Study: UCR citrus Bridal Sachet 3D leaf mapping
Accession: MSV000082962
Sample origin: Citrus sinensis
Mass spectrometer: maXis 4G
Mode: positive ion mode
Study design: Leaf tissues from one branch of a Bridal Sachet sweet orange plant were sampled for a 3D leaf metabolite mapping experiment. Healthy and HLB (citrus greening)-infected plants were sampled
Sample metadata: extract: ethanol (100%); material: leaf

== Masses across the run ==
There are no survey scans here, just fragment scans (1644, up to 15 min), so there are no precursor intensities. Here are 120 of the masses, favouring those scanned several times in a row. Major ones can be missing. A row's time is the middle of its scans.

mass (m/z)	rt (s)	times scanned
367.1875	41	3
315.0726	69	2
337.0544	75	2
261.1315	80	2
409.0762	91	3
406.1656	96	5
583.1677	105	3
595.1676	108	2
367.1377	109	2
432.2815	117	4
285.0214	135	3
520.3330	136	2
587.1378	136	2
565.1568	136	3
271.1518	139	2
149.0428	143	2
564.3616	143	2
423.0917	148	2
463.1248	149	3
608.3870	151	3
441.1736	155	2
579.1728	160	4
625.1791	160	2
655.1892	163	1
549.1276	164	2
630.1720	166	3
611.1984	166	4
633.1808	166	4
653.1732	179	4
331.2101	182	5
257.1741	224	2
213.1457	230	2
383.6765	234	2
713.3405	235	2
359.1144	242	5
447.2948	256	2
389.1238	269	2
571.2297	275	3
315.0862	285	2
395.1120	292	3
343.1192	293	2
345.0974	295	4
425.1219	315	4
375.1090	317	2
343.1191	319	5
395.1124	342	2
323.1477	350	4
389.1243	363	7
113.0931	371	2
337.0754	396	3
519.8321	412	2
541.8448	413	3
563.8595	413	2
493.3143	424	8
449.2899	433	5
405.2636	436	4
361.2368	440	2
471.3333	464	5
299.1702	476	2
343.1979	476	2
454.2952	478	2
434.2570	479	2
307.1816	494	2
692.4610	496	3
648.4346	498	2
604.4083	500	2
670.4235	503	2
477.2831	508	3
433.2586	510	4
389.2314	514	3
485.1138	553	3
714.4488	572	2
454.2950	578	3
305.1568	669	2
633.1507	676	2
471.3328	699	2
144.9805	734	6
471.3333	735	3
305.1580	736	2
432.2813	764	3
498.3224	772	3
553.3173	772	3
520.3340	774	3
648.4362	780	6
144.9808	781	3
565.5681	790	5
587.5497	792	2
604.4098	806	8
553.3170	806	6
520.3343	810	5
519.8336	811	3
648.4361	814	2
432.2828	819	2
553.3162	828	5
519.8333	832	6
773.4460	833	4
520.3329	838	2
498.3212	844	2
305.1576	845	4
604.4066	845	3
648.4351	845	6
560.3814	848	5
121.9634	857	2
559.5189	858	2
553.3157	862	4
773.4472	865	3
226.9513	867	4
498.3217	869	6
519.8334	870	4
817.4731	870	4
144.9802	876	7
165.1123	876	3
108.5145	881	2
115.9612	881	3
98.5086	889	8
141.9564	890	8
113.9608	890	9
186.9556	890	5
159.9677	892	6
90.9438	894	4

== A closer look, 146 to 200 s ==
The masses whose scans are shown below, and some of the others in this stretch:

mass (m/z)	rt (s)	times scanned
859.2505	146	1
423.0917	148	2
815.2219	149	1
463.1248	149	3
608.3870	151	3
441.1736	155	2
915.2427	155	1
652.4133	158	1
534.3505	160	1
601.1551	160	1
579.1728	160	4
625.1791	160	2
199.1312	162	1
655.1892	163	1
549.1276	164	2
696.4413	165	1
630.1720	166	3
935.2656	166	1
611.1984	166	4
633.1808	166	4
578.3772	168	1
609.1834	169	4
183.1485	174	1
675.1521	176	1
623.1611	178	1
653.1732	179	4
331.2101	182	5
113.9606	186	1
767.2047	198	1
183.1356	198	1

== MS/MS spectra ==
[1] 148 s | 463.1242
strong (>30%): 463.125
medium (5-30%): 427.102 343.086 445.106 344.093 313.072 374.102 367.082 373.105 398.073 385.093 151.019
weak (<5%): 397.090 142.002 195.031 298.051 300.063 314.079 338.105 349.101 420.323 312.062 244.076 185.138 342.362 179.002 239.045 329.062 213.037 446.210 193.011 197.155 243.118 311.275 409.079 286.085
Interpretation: Ion formula C22H23O11+; adduct and structure open.

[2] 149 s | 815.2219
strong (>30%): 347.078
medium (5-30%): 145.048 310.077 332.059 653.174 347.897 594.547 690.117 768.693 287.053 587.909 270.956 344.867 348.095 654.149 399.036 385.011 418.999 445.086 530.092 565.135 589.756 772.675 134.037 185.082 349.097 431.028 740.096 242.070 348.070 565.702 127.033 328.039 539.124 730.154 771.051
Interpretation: Tentative composition C35H43O22+.
Peak assignments:
  565.135 C22H29O17+
  539.124 C20H27O17+
  347.078 C10H19O13+
  287.053 C15H11O6+
  145.048 C6H9O4+

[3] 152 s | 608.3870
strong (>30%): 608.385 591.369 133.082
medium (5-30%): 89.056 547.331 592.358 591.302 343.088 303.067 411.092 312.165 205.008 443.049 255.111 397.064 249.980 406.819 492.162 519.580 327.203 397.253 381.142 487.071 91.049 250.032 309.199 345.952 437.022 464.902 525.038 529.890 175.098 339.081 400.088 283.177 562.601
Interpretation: Tentative composition C26H58NO14+.

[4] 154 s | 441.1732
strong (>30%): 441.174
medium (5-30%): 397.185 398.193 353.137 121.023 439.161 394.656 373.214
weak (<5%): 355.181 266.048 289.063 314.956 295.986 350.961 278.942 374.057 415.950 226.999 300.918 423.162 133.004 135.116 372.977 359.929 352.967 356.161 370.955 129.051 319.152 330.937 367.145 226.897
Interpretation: Tentative composition C19H30NaO10+. A better scan would help confirm this.

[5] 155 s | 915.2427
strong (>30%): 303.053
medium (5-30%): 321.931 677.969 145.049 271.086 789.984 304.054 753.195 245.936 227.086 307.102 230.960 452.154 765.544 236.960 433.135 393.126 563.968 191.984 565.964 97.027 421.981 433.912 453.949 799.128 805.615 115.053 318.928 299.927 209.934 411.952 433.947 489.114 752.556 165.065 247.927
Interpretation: Likely formula C39H50O27 ([M+H-2H2O]+, ion C39H47O25+). A better scan would help confirm this.
Peak assignments:
  799.128 C36H31O21+
  433.135 C18H25O12+
  393.126 C30H17O+
  307.102 C12H19O9+
  303.053 C8H15O12+
  227.086 C18H11+
  145.049 C6H9O4+
  115.053 C9H7+
  97.027 C5H5O2+

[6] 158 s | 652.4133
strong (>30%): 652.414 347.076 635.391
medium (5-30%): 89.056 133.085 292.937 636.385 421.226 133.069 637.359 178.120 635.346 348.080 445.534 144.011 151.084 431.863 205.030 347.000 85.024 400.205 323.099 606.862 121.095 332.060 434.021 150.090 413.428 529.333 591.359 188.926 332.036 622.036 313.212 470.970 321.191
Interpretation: Tentative composition C28H62NO15+. A better scan would help confirm this.

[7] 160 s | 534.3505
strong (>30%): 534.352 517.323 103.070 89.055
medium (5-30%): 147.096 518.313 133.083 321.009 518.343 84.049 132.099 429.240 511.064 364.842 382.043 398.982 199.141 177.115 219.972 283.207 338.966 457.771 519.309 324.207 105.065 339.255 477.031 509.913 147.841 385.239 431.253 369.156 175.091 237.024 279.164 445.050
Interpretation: Tentative composition C23H52NO12+. A better scan would help confirm this. Much of the strong signal is not assigned to this ion.

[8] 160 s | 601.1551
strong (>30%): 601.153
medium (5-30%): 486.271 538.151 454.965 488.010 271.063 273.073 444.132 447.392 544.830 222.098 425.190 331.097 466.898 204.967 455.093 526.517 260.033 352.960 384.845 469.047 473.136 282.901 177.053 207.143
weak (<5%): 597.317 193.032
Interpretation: Tentative composition C27H30NaO14+. A better scan would help confirm this.

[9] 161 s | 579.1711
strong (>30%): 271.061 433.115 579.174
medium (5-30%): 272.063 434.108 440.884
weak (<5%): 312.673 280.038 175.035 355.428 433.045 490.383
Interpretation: [M+H]+ of C27H30O14; a weak lead is Isorhoifolin, CC1OC(OCC2OC(Oc3cc(O)c4c(=O)cc(-c5ccc(O)cc5)oc4c3)C(O)C(O)C2O)C(O)C(O)C1O or something close to it.
Peak assignments:
  579.174 C27H31O14+ (precursor)
  433.115 C21H21O10+
  271.061 C15H11O5+

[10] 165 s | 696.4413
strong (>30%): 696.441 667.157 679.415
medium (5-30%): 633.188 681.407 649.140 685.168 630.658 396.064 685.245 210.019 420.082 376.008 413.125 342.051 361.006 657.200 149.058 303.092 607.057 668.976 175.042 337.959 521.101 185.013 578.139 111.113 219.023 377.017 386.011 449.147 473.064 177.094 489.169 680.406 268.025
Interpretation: Ion formula C30H66NO16+; adduct and structure open. A better scan would help confirm this.

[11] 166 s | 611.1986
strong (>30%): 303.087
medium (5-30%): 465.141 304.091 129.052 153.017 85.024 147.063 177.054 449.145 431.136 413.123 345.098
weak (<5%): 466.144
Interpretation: [M+H]+, C28H34O15, COc1ccc(C2CC(=O)c3c(O)cc(OC4OC(COC5OC(C)C(O)C(O)C5O)C(O)C(O)C4O)cc3O2)cc1O, Hesperidin [level 2] The spectrum does not separate it from 7-[(2-O-alpha-L-Rhamnopyranosyl-beta-D-glucopyranosyl)oxy]-4',5-dihydroxy-3'-methoxyflavanone (COc1cc(C2CC(=O)c3c(O)cc(OC4OC(CO)C(O)C(O)C4OC4OC(C)C(O)C(O)C4O)cc3O2)ccc1O). (Phenylpropanoids and polyketides / Flavonoids).
Peak assignments:
  465.141 C22H25O11+
  449.145 C22H25O10+
  413.123 C22H21O8+
  303.087 C16H15O6+
  177.054 C10H9O3+
  153.017 C7H5O4+
  147.063 C6H11O4+

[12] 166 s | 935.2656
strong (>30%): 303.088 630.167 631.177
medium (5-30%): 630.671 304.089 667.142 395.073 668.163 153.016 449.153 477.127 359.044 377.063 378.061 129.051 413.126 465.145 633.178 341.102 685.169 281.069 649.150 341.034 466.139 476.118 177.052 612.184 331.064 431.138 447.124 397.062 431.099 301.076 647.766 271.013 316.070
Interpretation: Tentative composition C39H51O26+.
Peak assignments:
  685.169 C22H37O24+
  649.150 C22H33O22+
  413.126 C15H25O13+
  377.063 C21H13O7+
  341.102 C19H17O6+
  331.064 C13H15O10+
  303.088 C16H15O6+
  301.076 C9H17O11+

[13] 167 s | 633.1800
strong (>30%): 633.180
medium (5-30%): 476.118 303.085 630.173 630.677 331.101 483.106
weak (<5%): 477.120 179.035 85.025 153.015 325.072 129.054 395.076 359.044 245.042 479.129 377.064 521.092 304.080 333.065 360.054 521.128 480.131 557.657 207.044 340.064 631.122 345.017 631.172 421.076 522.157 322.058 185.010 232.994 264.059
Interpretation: Appears at about the same time as scan 11, and together they fit one molecule, C28H34O15, as [M+H]+ there and [M+Na]+ here. That would make the ion C28H34NaO15+.
Peak assignments:
  633.180 C28H34NaO15+ (precursor)
  377.064 C19H14NaO7+
  232.994 C7H5O9+
  153.015 C5H6NaO4+
  129.054 C6H9O3+
  85.025 C2H6NaO2+
Candidates for C28H34O15 [M+Na]+, with the chance of each:
  7% Hesperidin, COc1ccc(C2CC(=O)c3c(O)cc(OC4OC(COC5OC(C)C(O)C(O)C5O)C(O)C(O)C4O)cc3O2)cc1O
  3% COc1ccc(C2CC(=O)c3c(O)ccc(OC4OC(COC5OC(C)C(O)C(O)C5O)C(O)C(O)C4O)c3O2)cc1O
  90% none of these

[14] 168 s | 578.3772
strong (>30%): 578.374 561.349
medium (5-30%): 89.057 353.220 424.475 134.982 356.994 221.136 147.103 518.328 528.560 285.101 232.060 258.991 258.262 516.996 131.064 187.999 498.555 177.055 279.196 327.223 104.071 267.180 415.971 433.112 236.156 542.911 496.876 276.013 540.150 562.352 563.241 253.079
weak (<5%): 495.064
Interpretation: Ion formula C25H56NO13+; adduct and structure open. A better scan would help confirm this.

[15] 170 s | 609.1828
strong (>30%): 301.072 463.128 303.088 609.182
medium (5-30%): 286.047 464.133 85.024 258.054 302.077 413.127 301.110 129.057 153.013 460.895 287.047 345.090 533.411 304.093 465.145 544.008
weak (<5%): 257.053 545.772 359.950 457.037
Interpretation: [M+H]+ of C28H32O15; a weak lead is Diosmin, COc1ccc(-c2cc(=O)c3c(O)cc(OC4OC(COC5OC(C)C(O)C(O)C5O)C(O)C(O)C4O)cc3o2)cc1O or something close to it. Likely class: Flavonoids.
Peak assignments:
  609.182 C28H33O15+ (precursor)
  413.127 C15H25O13+
  303.088 C9H19O11+
  301.110 C10H21O10+

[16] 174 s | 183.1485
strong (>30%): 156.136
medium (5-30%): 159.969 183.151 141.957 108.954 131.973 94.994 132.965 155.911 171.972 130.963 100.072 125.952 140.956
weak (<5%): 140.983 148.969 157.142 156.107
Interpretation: Ion formula C10H19N2O+; adduct and structure open. A better scan would help confirm this. Much of the strong signal is not assigned to this ion.

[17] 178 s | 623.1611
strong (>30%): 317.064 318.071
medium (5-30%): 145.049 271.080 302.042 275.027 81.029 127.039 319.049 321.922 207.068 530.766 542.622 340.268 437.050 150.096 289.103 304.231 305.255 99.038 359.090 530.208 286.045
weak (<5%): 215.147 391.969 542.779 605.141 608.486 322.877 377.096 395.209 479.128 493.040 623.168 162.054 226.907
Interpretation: Likely formula C28H30O16 ([M+H]+, ion C28H31O16+). Likely class: Flavonoids.
Peak assignments:
  479.128 C26H23O9+
  319.049 C8H15O13+
  317.064 C16H13O7+
  289.103 C23H13+
  271.080 C12H15O7+
  145.049 C6H9O4+
  127.039 C6H7O3+

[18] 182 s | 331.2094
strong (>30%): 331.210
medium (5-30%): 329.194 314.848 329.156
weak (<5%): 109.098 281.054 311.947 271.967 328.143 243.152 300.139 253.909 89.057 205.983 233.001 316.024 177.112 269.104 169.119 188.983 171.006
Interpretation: Tentative composition C15H32NaO6+. Another ion of the same compound would help confirm this.

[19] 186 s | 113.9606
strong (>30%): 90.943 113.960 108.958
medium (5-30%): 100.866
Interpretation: Reads as inorganic or metal-containing ion. A better scan would help confirm this.

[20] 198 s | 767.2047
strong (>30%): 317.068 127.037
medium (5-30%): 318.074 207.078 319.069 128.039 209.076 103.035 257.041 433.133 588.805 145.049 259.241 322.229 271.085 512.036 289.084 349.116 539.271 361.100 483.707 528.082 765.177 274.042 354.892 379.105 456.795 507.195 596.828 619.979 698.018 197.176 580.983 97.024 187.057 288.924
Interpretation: Tentative composition C34H39O20+.
Peak assignments:
  507.195 C29H31O8+
  433.133 C18H25O12+
  379.105 C11H23O14+
  317.068 C9H17O12+
  289.084 C19H13O3+
  259.241 C19H31+
  207.078 C15H11O+
  145.049 C6H9O4+
  127.037 C6H7O3+

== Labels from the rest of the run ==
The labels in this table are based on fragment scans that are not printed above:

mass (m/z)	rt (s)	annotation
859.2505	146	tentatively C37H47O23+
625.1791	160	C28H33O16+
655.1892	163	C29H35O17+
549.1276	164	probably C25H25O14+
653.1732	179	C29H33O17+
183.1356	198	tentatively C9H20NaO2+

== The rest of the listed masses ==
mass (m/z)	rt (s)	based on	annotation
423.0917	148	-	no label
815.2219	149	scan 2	tentatively C35H43O22+
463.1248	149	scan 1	probably C22H23O11+
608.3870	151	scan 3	tentatively C26H58NO14+, in a PEG-type series, so probably a contaminant
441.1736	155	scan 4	tentatively C19H30NaO10+
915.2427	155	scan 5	probably C39H50O27 [M+H-2H2O]+
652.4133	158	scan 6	tentatively C28H62NO15+, in a PEG-type series, so probably a contaminant
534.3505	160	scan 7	tentatively C23H52NO12+ (the spectrum may be mixed)
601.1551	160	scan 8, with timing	probably [M+Na]+ of the molecule that gives 579.1728 (tentatively Isorhoifolin or an isomer)
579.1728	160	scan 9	tentatively Isorhoifolin or an isomer, C27H30O14 [M+H]+
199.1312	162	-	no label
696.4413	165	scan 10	probably C30H66NO16+, in a PEG-type series, so probably a contaminant
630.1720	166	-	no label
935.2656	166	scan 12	tentatively C39H51O26+
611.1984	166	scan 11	putatively Hesperidin or an isomer, C28H34O15 [M+H]+
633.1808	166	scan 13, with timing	probably [M+Na]+ of the molecule that gives 611.1984 (putatively Hesperidin or an isomer)
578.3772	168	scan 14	probably C25H56NO13+
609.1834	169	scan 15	tentatively Diosmin or an isomer, C28H32O15 [M+H]+
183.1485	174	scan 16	probably C10H19N2O+ (the spectrum may be mixed)
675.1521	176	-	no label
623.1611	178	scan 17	probably C28H30O16 [M+H]+
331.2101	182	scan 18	tentatively C15H32NaO6+
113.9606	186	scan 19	probably an inorganic or metal-containing ion
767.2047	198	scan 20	tentatively C34H39O20+

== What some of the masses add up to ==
- At 160 s, 2 masses probably come from one molecule, tentatively Isorhoifolin or an isomer (C27H30O14): 579.1728 [M+H]+ and 601.1551 [M+Na]+.
- At 166 s, 2 masses probably come from one molecule, putatively Hesperidin or an isomer (C28H34O15): 611.1984 [M+H]+ and 633.1808 [M+Na]+.